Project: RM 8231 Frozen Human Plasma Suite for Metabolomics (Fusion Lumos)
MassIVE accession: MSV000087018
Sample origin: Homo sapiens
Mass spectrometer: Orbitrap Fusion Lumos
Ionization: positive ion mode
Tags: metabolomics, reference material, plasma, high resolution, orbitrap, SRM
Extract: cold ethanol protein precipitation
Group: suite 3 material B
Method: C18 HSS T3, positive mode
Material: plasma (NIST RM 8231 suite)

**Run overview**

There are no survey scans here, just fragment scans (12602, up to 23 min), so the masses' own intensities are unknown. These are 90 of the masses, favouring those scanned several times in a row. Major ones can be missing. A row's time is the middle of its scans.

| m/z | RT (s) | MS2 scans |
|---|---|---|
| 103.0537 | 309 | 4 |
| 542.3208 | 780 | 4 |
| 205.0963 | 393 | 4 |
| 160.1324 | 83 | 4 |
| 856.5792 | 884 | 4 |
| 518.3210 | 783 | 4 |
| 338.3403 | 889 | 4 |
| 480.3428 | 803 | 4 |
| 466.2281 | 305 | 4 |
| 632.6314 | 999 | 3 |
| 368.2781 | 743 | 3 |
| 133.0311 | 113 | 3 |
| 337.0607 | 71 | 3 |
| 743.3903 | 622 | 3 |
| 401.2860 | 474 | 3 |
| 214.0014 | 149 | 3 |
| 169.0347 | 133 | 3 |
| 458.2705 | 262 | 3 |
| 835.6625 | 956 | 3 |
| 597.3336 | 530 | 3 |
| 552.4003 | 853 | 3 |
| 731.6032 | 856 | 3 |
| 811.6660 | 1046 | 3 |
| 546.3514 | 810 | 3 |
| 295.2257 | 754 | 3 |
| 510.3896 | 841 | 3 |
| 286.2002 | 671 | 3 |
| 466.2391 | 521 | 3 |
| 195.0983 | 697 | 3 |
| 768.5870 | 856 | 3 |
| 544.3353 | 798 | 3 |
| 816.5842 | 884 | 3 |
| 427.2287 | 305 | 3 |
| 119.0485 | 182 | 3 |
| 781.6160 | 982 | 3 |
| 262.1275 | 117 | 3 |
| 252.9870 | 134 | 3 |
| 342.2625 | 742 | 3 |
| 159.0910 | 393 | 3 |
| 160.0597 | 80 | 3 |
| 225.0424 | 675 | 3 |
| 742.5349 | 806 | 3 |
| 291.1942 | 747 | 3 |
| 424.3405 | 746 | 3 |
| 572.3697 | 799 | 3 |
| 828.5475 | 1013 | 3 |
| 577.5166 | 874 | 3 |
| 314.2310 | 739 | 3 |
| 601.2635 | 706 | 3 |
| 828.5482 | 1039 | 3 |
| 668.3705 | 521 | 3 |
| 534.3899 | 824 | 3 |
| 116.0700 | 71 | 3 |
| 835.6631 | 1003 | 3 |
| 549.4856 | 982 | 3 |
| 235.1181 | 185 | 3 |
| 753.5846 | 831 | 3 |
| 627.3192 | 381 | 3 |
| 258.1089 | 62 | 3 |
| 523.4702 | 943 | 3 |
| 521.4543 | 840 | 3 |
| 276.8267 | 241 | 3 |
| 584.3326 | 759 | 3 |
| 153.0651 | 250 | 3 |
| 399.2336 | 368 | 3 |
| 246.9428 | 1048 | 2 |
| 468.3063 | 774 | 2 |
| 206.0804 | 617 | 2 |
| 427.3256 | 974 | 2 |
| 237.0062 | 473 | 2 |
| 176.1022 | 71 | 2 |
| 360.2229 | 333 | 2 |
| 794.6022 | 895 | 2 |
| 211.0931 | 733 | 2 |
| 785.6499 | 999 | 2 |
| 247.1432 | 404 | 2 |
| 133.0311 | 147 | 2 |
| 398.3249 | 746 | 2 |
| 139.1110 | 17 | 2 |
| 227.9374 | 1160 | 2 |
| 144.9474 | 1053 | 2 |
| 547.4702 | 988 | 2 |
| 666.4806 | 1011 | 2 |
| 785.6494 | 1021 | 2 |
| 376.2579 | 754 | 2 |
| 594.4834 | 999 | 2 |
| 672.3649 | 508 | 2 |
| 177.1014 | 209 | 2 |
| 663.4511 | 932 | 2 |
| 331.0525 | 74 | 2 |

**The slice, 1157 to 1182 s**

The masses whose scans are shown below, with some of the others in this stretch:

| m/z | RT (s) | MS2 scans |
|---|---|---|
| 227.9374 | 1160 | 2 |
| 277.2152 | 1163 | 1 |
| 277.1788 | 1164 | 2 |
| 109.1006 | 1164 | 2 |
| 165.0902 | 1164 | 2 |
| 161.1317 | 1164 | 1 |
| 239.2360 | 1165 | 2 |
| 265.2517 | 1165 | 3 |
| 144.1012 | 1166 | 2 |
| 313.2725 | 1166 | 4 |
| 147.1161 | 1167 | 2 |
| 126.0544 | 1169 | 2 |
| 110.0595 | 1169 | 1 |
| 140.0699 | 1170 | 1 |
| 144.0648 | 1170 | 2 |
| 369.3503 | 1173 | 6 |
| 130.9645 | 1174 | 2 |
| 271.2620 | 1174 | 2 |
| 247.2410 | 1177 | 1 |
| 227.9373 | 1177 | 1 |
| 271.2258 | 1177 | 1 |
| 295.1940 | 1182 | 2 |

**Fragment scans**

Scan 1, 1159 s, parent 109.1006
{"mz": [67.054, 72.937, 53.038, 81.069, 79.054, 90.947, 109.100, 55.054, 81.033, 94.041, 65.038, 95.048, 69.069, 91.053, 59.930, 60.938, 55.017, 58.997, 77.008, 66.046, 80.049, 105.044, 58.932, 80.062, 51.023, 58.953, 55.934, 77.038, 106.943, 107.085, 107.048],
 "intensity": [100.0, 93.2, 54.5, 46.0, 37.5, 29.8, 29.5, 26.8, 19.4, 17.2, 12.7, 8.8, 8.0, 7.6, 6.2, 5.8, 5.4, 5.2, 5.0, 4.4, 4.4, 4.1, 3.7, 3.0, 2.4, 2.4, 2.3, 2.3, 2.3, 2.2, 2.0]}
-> Ion formula C8H13+; adduct and structure open. May be an in-source fragment. Estimated probability 0.99.
Assigned peaks:
53.038 C4H5+ loss of C4H8
55.054 C4H7+ loss of C4H6
65.038 C5H5+ loss of C3H8
67.054 C5H7+ loss of C3H6
69.069 C5H9+ loss of C3H4
79.054 C6H7+ loss of C2H6
81.069 C6H9+ loss of C2H4
109.100 C8H13+ precursor

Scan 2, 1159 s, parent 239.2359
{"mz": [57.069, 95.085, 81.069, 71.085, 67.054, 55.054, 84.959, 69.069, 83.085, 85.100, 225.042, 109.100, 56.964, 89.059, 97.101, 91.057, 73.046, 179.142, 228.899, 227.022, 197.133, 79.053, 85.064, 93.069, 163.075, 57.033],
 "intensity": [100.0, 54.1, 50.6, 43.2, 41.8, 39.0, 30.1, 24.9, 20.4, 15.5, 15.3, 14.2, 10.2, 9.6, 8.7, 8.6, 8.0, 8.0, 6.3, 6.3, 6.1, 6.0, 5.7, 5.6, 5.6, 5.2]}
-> Ion formula C16H31O+; adduct and structure open. Estimated probability 1.00. Class: Fatty Acyls.
Assigned peaks:
55.054 C4H7+
57.033 C3H5O+
57.069 C4H9+
67.054 C5H7+
69.069 C5H9+
71.085 C5H11+
79.053 C6H7+
81.069 C6H9+
83.085 C6H11+
85.064 C5H9O+
85.100 C6H13+
93.069 C7H9+
95.085 C7H11+
97.101 C7H13+
109.100 C8H13+

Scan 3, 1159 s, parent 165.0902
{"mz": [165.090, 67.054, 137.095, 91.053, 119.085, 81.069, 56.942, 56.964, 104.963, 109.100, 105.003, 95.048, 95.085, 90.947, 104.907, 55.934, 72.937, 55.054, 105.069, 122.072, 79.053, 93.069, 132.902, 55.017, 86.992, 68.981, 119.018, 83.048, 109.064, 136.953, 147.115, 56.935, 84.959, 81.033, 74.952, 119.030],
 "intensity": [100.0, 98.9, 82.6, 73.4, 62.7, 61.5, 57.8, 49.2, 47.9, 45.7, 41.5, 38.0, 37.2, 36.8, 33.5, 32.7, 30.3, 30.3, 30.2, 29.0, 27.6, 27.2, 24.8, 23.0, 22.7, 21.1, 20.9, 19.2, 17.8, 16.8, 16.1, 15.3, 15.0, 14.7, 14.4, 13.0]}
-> Ion formula C10H13O2+; adduct and structure open. Estimated probability 1.00.
Candidates for C10H12O2 [M+H]+, with the chance of each:
CC1=C2CCC(C)C=C2OC1=O 5%
3,7-dimethyl-5,6-dihydro-4H-1-benzofuran-2-one, CC1=C2OC(=O)C(C)=C2CCC1 4%
4-oxatricyclo[6.2.1.02,7]undec-9-en-3-one, O=C1OCCC2C3C=CC(C3)C12 4%
3,6-dimethyl-5,6-dihydro-4H-2-benzofuran-1-one, CC1=C2CCC(C)C=C2C(=O)O1 3%
something else 84%
Assigned peaks:
55.017 C3H3O+
55.054 C4H7+
67.054 C5H7+ loss of C5H6O2
79.053 C6H7+ loss of C4H6O2
81.033 C5H5O+ loss of C5H8O
81.069 C6H9+ loss of C4H4O2
83.048 C5H7O+ loss of C5H6O
91.053 C7H7+ loss of C3H6O2
93.069 C7H9+ loss of C3H4O2
95.048 C6H7O+ loss of C4H6O
95.085 C7H11+ loss of C3H2O2
105.069 C8H9+ loss of C2H4O2
109.064 C7H9O+ loss of C3H4O
109.100 C8H13+ loss of C2O2
119.085 C9H11+ loss of CH2O2
122.072 C8H10O+•
137.095 C9H13O+ loss of CO
165.090 C10H13O2+ precursor

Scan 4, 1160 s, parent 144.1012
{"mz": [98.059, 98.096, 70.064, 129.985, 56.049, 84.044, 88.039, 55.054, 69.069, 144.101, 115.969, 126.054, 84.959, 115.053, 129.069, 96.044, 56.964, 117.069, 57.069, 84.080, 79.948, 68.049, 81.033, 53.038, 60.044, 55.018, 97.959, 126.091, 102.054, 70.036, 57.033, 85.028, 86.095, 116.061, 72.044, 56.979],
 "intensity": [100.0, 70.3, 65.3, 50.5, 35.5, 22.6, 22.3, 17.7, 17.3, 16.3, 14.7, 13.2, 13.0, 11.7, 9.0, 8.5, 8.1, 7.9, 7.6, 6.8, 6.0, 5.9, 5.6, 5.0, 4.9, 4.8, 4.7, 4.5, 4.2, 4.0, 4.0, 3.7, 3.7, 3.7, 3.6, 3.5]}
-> Ion formula C7H14NO2+; adduct and structure open. Estimated probability 0.99.
Assigned peaks:
53.038 C4H5+ loss of C3H9NO2
55.018 C3H3O+ loss of C4H11NO
55.054 C4H7+ loss of C3H7NO2
56.049 C3H6N+ loss of C4H8O2
57.069 C4H9+ loss of C3H5NO2
60.044 C2H6NO+ loss of C5H8O
68.049 C4H6N+ loss of C3H8O2
69.069 C5H9+ loss of C2H5NO2
70.064 C4H8N+ loss of C3H6O2
81.033 C5H5O+
84.044 C4H6NO+ loss of C3H8O
84.080 C5H10N+ loss of C2H4O2
88.039 C3H6NO2+ loss of C4H8
96.044 C5H6NO+
98.059 C5H8NO+ loss of C2H6O
98.096 C6H12N+ loss of CH2O2
102.054 C4H8NO2+ loss of C3H6
126.091 C7H12NO+ loss of H2O
144.101 C7H14NO2+ precursor

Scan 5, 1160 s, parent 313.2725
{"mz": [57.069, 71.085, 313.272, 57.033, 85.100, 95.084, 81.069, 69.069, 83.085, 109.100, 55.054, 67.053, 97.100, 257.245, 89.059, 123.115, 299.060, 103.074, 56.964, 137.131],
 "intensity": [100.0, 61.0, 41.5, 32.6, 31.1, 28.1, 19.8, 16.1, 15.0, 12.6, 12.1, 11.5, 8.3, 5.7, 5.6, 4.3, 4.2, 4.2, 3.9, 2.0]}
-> Lipid MG 16:0 (C19H38O4, [M+H-H2O]+); chains and positions are not fixed. Estimated probability 0.92.
Assigned peaks:
55.054 C4H7+
57.033 C3H5O+
57.069 C4H9+
67.053 C5H7+
69.069 C5H9+
71.085 C5H11+
81.069 C6H9+
83.085 C6H11+
85.100 C6H13+
95.084 C7H11+
97.100 C7H13+
103.074 C5H11O2+
109.100 C8H13+
123.115 C9H15+
257.245 C16H33O2+ loss of C3H4O
313.272 C19H37O3+ precursor

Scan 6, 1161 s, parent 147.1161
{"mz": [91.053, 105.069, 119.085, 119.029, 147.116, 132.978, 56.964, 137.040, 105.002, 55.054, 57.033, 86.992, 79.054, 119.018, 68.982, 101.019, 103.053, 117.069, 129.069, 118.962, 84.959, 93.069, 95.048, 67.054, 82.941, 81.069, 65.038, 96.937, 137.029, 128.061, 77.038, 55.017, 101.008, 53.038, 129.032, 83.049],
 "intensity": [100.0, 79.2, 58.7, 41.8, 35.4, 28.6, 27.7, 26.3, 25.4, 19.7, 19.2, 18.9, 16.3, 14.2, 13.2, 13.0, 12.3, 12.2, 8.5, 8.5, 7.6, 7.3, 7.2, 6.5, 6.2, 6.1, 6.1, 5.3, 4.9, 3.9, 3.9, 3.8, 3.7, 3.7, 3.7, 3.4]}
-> Ion formula C11H15+; adduct and structure open. May be an in-source fragment. Estimated probability 0.99.
Assigned peaks:
55.054 C4H7+ loss of C7H8
65.038 C5H5+ loss of C6H10
67.054 C5H7+ loss of C6H8
79.054 C6H7+ loss of C5H8
81.069 C6H9+ loss of C5H6
91.053 C7H7+ loss of C4H8
93.069 C7H9+ loss of C4H6
103.053 C8H7+ loss of C3H8
105.069 C8H9+ loss of C3H6
117.069 C9H9+ loss of C2H6
119.085 C9H11+ loss of C2H4
147.116 C11H15+ precursor

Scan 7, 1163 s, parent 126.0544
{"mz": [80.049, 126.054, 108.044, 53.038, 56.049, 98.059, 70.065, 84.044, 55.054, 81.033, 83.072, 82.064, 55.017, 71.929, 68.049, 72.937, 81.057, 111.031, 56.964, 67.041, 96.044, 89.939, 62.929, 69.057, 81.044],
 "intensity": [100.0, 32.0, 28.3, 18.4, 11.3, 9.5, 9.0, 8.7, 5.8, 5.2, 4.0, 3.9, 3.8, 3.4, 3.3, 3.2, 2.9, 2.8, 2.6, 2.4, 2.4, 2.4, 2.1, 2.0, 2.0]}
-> C6H8NO2+; most likely C6H7NO2 as [M+H]+. No structure assigned. Estimated probability 0.76.
Candidates for C6H7NO2 [M+H]+, with the chance of each:
4-Aminocatechol, Nc1ccc(O)c(O)c1 8%
4-iminocyclohexa-1,5-diene-1,3-diol, N=C1C=CC(O)=CC1O 4%
3-aminobenzene-1,2-diol, Nc1cccc(O)c1O 3%
something else 85%
Assigned peaks:
53.038 C4H5+ loss of C2H3NO2
55.054 C4H7+ loss of C2HNO2
56.049 C3H6N+ loss of C3H2O2
70.065 C4H8N+ loss of C2O2
80.049 C5H6N+ loss of CH2O2
81.033 C5H5O+ loss of CH3NO
84.044 C4H6NO+ loss of C2H2O
98.059 C5H8NO+ loss of CO
108.044 C6H6NO+ loss of H2O
126.054 C6H8NO2+ precursor

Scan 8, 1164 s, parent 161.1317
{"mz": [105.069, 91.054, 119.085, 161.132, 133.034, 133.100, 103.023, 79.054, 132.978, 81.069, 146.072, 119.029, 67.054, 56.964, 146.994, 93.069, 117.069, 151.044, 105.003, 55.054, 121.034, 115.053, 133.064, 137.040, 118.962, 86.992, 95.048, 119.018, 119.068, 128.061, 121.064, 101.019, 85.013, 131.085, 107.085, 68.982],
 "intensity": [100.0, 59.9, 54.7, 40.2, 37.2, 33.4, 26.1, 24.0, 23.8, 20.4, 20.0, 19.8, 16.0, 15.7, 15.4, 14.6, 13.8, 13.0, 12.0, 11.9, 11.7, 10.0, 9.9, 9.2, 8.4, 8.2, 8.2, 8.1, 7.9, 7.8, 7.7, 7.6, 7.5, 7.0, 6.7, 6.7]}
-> Ion formula C12H17+; adduct and structure open. Estimated probability 0.99.
Assigned peaks:
55.054 C4H7+
67.054 C5H7+ loss of C7H10
79.054 C6H7+ loss of C6H10
81.069 C6H9+ loss of C6H8
91.054 C7H7+ loss of C5H10
93.069 C7H9+ loss of C5H8
105.069 C8H9+ loss of C4H8
107.085 C8H11+ loss of C4H6
117.069 C9H9+ loss of C3H8
119.085 C9H11+ loss of C3H6
131.085 C10H11+ loss of C2H6
133.100 C10H13+ loss of C2H4
161.132 C12H17+ precursor

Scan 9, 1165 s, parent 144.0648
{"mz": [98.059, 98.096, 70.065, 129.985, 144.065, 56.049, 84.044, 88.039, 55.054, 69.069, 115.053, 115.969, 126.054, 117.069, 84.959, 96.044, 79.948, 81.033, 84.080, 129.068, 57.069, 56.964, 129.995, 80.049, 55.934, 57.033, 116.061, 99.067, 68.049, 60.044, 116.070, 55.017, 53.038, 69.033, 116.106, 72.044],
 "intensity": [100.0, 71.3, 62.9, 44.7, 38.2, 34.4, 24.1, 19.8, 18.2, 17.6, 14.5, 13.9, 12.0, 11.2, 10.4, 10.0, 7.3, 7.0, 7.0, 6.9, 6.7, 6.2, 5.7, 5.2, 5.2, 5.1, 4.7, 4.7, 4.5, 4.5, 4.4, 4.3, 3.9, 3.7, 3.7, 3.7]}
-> Ion formula C6H10NO3+; adduct and structure open. Estimated probability 0.95.
Assigned peaks:
55.017 C3H3O+ loss of C3H7NO2
55.054 C4H7+ loss of C2H3NO3
56.049 C3H6N+ loss of C3H4O3
57.033 C3H5O+ loss of C3H5NO2
57.069 C4H9+ loss of C2HNO3
60.044 C2H6NO+ loss of C4H4O2
68.049 C4H6N+ loss of C2H4O3
69.069 C5H9+ loss of CHNO3
70.065 C4H8N+ loss of C2H2O3
80.049 C5H6N+ loss of CH2O2 + H2O
81.033 C5H5O+ loss of CH5NO2
84.044 C4H6NO+ loss of C2H4O2
88.039 C3H6NO2+ loss of C3H4O
96.044 C5H6NO+ loss of CH4O2
98.059 C5H8NO+ loss of CH2O2
116.070 C5H10NO2+ loss of CO
126.054 C6H8NO2+ loss of H2O
144.065 C6H10NO3+ precursor

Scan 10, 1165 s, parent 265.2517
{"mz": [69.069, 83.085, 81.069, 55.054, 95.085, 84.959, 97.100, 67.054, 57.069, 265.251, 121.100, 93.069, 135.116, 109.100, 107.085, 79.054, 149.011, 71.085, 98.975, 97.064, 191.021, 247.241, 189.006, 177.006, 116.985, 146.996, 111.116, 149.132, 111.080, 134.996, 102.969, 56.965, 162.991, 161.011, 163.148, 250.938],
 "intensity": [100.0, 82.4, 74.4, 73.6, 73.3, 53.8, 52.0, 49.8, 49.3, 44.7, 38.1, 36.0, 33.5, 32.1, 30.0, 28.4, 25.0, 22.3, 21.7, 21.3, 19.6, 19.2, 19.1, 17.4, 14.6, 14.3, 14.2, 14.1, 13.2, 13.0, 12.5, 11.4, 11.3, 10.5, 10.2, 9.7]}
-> Ion formula C18H33O+; adduct and structure open. Estimated probability 1.00. Class: Fatty Acyls.
Assigned peaks:
55.054 C4H7+
57.069 C4H9+
67.054 C5H7+
69.069 C5H9+
71.085 C5H11+
79.054 C6H7+
81.069 C6H9+
83.085 C6H11+
93.069 C7H9+
95.085 C7H11+
97.064 C6H9O+
97.100 C7H13+
107.085 C8H11+
109.100 C8H13+
111.080 C7H11O+
111.116 C8H15+
121.100 C9H13+
135.116 C10H15+
149.132 C11H17+
265.251 C18H33O+ precursor

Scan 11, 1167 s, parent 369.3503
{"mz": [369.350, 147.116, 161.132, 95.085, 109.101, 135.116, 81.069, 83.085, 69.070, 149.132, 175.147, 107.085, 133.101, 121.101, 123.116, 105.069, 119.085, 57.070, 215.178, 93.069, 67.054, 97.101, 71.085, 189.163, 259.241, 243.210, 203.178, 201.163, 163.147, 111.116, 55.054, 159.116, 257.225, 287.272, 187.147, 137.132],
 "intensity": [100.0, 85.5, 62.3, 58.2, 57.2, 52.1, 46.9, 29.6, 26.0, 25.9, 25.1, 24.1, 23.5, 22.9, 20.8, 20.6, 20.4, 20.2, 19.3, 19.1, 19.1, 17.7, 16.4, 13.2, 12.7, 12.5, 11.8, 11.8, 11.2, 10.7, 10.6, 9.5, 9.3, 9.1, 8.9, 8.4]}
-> Ion formula C27H45+; adduct and structure open. Estimated probability 1.00. Class: Steroids and steroid derivatives.
Assigned peaks:
55.054 C4H7+
57.070 C4H9+
67.054 C5H7+
69.070 C5H9+
71.085 C5H11+
81.069 C6H9+
83.085 C6H11+
93.069 C7H9+
95.085 C7H11+
97.101 C7H13+
105.069 C8H9+
107.085 C8H11+
109.101 C8H13+
111.116 C8H15+
119.085 C9H11+
121.101 C9H13+
123.116 C9H15+
133.101 C10H13+
135.116 C10H15+
137.132 C10H17+
147.116 C11H15+
149.132 C11H17+
159.116 C12H15+
161.132 C12H17+
163.147 C12H19+
175.147 C13H19+
187.147 C14H19+
189.163 C14H21+
201.163 C15H21+
203.178 C15H23+
215.178 C16H23+
243.210 C18H27+
257.225 C19H29+
259.241 C19H31+
287.272 C21H35+ loss of C6H10
369.350 C27H45+ precursor

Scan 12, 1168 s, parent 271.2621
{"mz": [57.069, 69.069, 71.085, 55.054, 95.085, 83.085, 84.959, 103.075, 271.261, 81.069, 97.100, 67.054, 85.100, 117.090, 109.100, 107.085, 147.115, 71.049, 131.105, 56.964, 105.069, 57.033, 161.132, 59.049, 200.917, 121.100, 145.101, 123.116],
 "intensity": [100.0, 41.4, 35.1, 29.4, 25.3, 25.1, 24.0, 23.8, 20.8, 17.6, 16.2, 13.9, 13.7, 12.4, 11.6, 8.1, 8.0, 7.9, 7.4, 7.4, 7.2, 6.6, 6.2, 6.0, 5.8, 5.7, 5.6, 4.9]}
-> C17H35O2+; most likely C17H34O2 as [M+H]+. No structure assigned. Estimated probability 0.95.
Candidates for C17H34O2 [M+H]+, with the chance of each:
Methyl hexadecanoate, CCCCCCCCCCCCCCCC(=O)OC 37%
something else 63%
Assigned peaks:
55.054 C4H7+
57.033 C3H5O+
57.069 C4H9+
59.049 C3H7O+
67.054 C5H7+
69.069 C5H9+
71.049 C4H7O+
71.085 C5H11+
81.069 C6H9+
83.085 C6H11+
85.100 C6H13+
95.085 C7H11+
97.100 C7H13+
103.075 C5H11O2+
107.085 C8H11+
109.100 C8H13+
117.090 C6H13O2+
121.100 C9H13+
123.116 C9H15+
131.105 C7H15O2+
271.261 C17H35O2+ precursor

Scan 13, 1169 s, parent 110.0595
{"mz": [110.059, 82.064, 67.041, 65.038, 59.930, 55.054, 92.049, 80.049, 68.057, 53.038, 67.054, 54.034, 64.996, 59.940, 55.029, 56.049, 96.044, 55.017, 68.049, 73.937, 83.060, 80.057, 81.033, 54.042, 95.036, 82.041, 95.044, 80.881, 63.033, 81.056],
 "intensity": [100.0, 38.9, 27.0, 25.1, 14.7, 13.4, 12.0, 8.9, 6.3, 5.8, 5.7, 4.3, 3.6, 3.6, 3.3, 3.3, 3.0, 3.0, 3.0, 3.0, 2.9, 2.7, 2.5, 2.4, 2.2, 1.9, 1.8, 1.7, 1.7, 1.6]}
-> Ion formula C6H8NO+; adduct and structure open. May be an in-source fragment. Estimated probability 1.00.
Assigned peaks:
53.038 C4H5+ loss of C2H3NO
54.034 C3H4N+ loss of C3H4O
55.017 C3H3O+ loss of C3H5N
55.054 C4H7+ loss of C2HNO
56.049 C3H6N+ loss of C3H2O
65.038 C5H5+ loss of CH3NO
67.054 C5H7+ loss of HNCO
68.049 C4H6N+ loss of C2H2O
80.049 C5H6N+ loss of CH2O
81.033 C5H5O+ loss of CH3N
82.064 C5H8N+ loss of CO
92.049 C6H6N+ loss of H2O
96.044 C5H6NO+ loss of CH2
110.059 C6H8NO+ precursor

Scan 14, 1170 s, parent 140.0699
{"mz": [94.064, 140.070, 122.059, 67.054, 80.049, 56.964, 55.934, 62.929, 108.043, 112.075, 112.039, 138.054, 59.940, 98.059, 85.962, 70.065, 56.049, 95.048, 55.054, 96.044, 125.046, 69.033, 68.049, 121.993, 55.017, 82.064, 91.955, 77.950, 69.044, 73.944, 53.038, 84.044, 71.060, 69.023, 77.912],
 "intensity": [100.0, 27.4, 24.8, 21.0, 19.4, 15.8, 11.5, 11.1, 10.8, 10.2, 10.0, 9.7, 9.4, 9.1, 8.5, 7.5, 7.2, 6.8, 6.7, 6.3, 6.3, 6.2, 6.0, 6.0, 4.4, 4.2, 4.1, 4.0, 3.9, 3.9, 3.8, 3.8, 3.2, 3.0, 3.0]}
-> Ion formula C7H10NO2+; adduct and structure open. Estimated probability 1.00.
Candidates, with the chance of each:
deferiprone, Cc1c(O)c(=O)ccn1C as [M+H]+ 7%
5-(hydroxymethyl)-1-methylpyrrole-2-carbaldehyde, Cn1c(C=O)ccc1CO as [M+H]+ 6%
1,4-dimethylpyridin-1-ium-2,3-diol, Cc1cc[n+](C)c(O)c1O as [M+H]+ 3%
something else 84%
Assigned peaks:
55.017 C3H3O+ loss of C4H7NO
55.054 C4H7+ loss of C3H3NO2
56.049 C3H6N+ loss of C4H4O2
67.054 C5H7+ loss of C2H3NO2
68.049 C4H6N+ loss of C3H4O2
69.033 C4H5O+ loss of C3H5NO
70.065 C4H8N+ loss of C3H2O2
80.049 C5H6N+ loss of C2H4O2
82.064 C5H8N+ loss of C2H2O2
94.064 C6H8N+ loss of CH2O2
95.048 C6H7O+ loss of CH3NO
96.044 C5H6NO+ loss of C2H4O
98.059 C5H8NO+ loss of C2H2O
108.043 C6H6NO+ loss of CH4O
112.039 C5H6NO2+ loss of C2H4
112.075 C6H10NO+ loss of CO
122.059 C7H8NO+ loss of H2O
140.070 C7H10NO2+ precursor

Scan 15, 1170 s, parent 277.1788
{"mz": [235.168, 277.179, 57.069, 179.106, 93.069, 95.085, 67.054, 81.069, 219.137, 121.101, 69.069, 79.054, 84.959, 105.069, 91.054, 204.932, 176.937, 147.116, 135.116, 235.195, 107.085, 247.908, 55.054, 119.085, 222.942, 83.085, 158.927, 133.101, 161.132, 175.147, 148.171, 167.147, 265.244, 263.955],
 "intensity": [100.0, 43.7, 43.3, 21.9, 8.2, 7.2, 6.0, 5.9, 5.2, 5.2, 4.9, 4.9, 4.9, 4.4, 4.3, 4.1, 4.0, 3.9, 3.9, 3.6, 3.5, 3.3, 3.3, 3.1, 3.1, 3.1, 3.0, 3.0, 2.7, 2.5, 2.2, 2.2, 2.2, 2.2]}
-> Ion formula C17H25O3+; adduct and structure open. Estimated probability 1.00.
Assigned peaks:
57.069 C4H9+
67.054 C5H7+
69.069 C5H9+
79.054 C6H7+
81.069 C6H9+
91.054 C7H7+
93.069 C7H9+
95.085 C7H11+
105.069 C8H9+
121.101 C9H13+
179.106 C11H15O2+ loss of C6H10O
219.137 C14H19O2+ loss of C3H6O
235.168 C15H23O2+ loss of C2H2O
277.179 C17H25O3+ precursor

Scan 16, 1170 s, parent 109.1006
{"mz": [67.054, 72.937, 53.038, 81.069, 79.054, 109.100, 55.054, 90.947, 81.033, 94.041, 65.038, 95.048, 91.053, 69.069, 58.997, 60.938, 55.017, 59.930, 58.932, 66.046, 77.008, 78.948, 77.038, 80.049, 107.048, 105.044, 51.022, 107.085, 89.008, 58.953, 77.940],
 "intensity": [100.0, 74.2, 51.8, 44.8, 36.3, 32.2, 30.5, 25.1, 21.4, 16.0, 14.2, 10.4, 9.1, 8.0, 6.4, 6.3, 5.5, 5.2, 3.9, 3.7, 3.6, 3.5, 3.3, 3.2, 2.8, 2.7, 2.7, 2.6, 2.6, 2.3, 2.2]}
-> Ion formula C8H13+; adduct and structure open. May be an in-source fragment. Estimated probability 0.99.
Assigned peaks:
53.038 C4H5+ loss of C4H8
55.054 C4H7+ loss of C4H6
65.038 C5H5+ loss of C3H8
67.054 C5H7+ loss of C3H6
69.069 C5H9+ loss of C3H4
79.054 C6H7+ loss of C2H6
81.069 C6H9+ loss of C2H4
109.100 C8H13+ precursor

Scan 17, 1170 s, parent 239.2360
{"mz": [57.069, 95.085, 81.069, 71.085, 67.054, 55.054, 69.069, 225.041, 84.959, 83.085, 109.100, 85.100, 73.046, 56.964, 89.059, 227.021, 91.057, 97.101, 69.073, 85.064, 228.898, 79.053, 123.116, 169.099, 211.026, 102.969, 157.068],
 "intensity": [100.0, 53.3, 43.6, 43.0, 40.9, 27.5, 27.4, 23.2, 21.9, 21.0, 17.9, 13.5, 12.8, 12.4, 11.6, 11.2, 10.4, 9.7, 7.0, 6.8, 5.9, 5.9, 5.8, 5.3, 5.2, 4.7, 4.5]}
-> Ion formula C16H31O+; adduct and structure open. Estimated probability 1.00. Class: Fatty Acyls.
Assigned peaks:
55.054 C4H7+
57.069 C4H9+
67.054 C5H7+
69.069 C5H9+
71.085 C5H11+
79.053 C6H7+
81.069 C6H9+
83.085 C6H11+
85.064 C5H9O+
85.100 C6H13+
95.085 C7H11+
97.101 C7H13+
109.100 C8H13+
123.116 C9H15+

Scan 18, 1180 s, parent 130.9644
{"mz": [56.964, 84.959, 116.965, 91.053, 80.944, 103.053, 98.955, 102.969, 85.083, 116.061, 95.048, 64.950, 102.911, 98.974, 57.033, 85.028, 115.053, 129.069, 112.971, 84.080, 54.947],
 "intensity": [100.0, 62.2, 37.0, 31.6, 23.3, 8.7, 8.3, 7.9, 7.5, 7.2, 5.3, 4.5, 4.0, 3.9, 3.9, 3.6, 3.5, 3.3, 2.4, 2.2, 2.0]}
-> Precursor loses CH2O2 to 84.959, C2H2O3 to 56.964.

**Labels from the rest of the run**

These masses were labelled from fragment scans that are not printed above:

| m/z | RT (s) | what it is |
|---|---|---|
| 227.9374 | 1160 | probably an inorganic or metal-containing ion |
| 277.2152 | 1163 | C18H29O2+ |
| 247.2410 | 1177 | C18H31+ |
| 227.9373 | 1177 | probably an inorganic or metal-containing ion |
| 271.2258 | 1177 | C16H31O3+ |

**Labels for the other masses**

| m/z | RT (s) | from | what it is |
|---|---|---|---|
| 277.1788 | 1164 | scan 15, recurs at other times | C17H25O3+ (perhaps background, or a peak's tail) |
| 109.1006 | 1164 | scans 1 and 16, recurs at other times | C8H13+ (perhaps background, or a peak's tail) |
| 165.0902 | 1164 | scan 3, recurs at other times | C10H13O2+ (perhaps background, or a peak's tail) |
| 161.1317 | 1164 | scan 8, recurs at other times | C12H17+ (perhaps background, or a peak's tail) |
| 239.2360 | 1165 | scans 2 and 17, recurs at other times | C16H31O+ (perhaps background, or a peak's tail) |
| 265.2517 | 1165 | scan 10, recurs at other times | C18H33O+ (perhaps background, or a peak's tail) |
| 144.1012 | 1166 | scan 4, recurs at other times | C7H14NO2+ (perhaps background, or a peak's tail) |
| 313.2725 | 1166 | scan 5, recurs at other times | MG 16:0, C19H38O4 [M+H-H2O]+ (perhaps background, or a peak's tail) |
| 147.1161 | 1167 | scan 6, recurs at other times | C11H15+ (perhaps background, or a peak's tail) |
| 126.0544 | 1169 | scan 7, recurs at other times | probably C6H7NO2 [M+H]+ (perhaps background, or a peak's tail) |
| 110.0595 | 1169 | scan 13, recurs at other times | C6H8NO+ (perhaps background, or a peak's tail) |
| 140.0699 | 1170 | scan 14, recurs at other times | C7H10NO2+ (perhaps background, or a peak's tail) |
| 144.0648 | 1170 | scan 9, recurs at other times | C6H10NO3+ (perhaps background, or a peak's tail) |
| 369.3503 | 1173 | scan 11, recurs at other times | C27H45+ (perhaps background, or a peak's tail) |
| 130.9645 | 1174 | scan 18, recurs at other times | unknown (perhaps background, or a peak's tail) |
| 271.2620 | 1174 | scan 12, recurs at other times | probably C17H34O2 [M+H]+ (perhaps background, or a peak's tail) |
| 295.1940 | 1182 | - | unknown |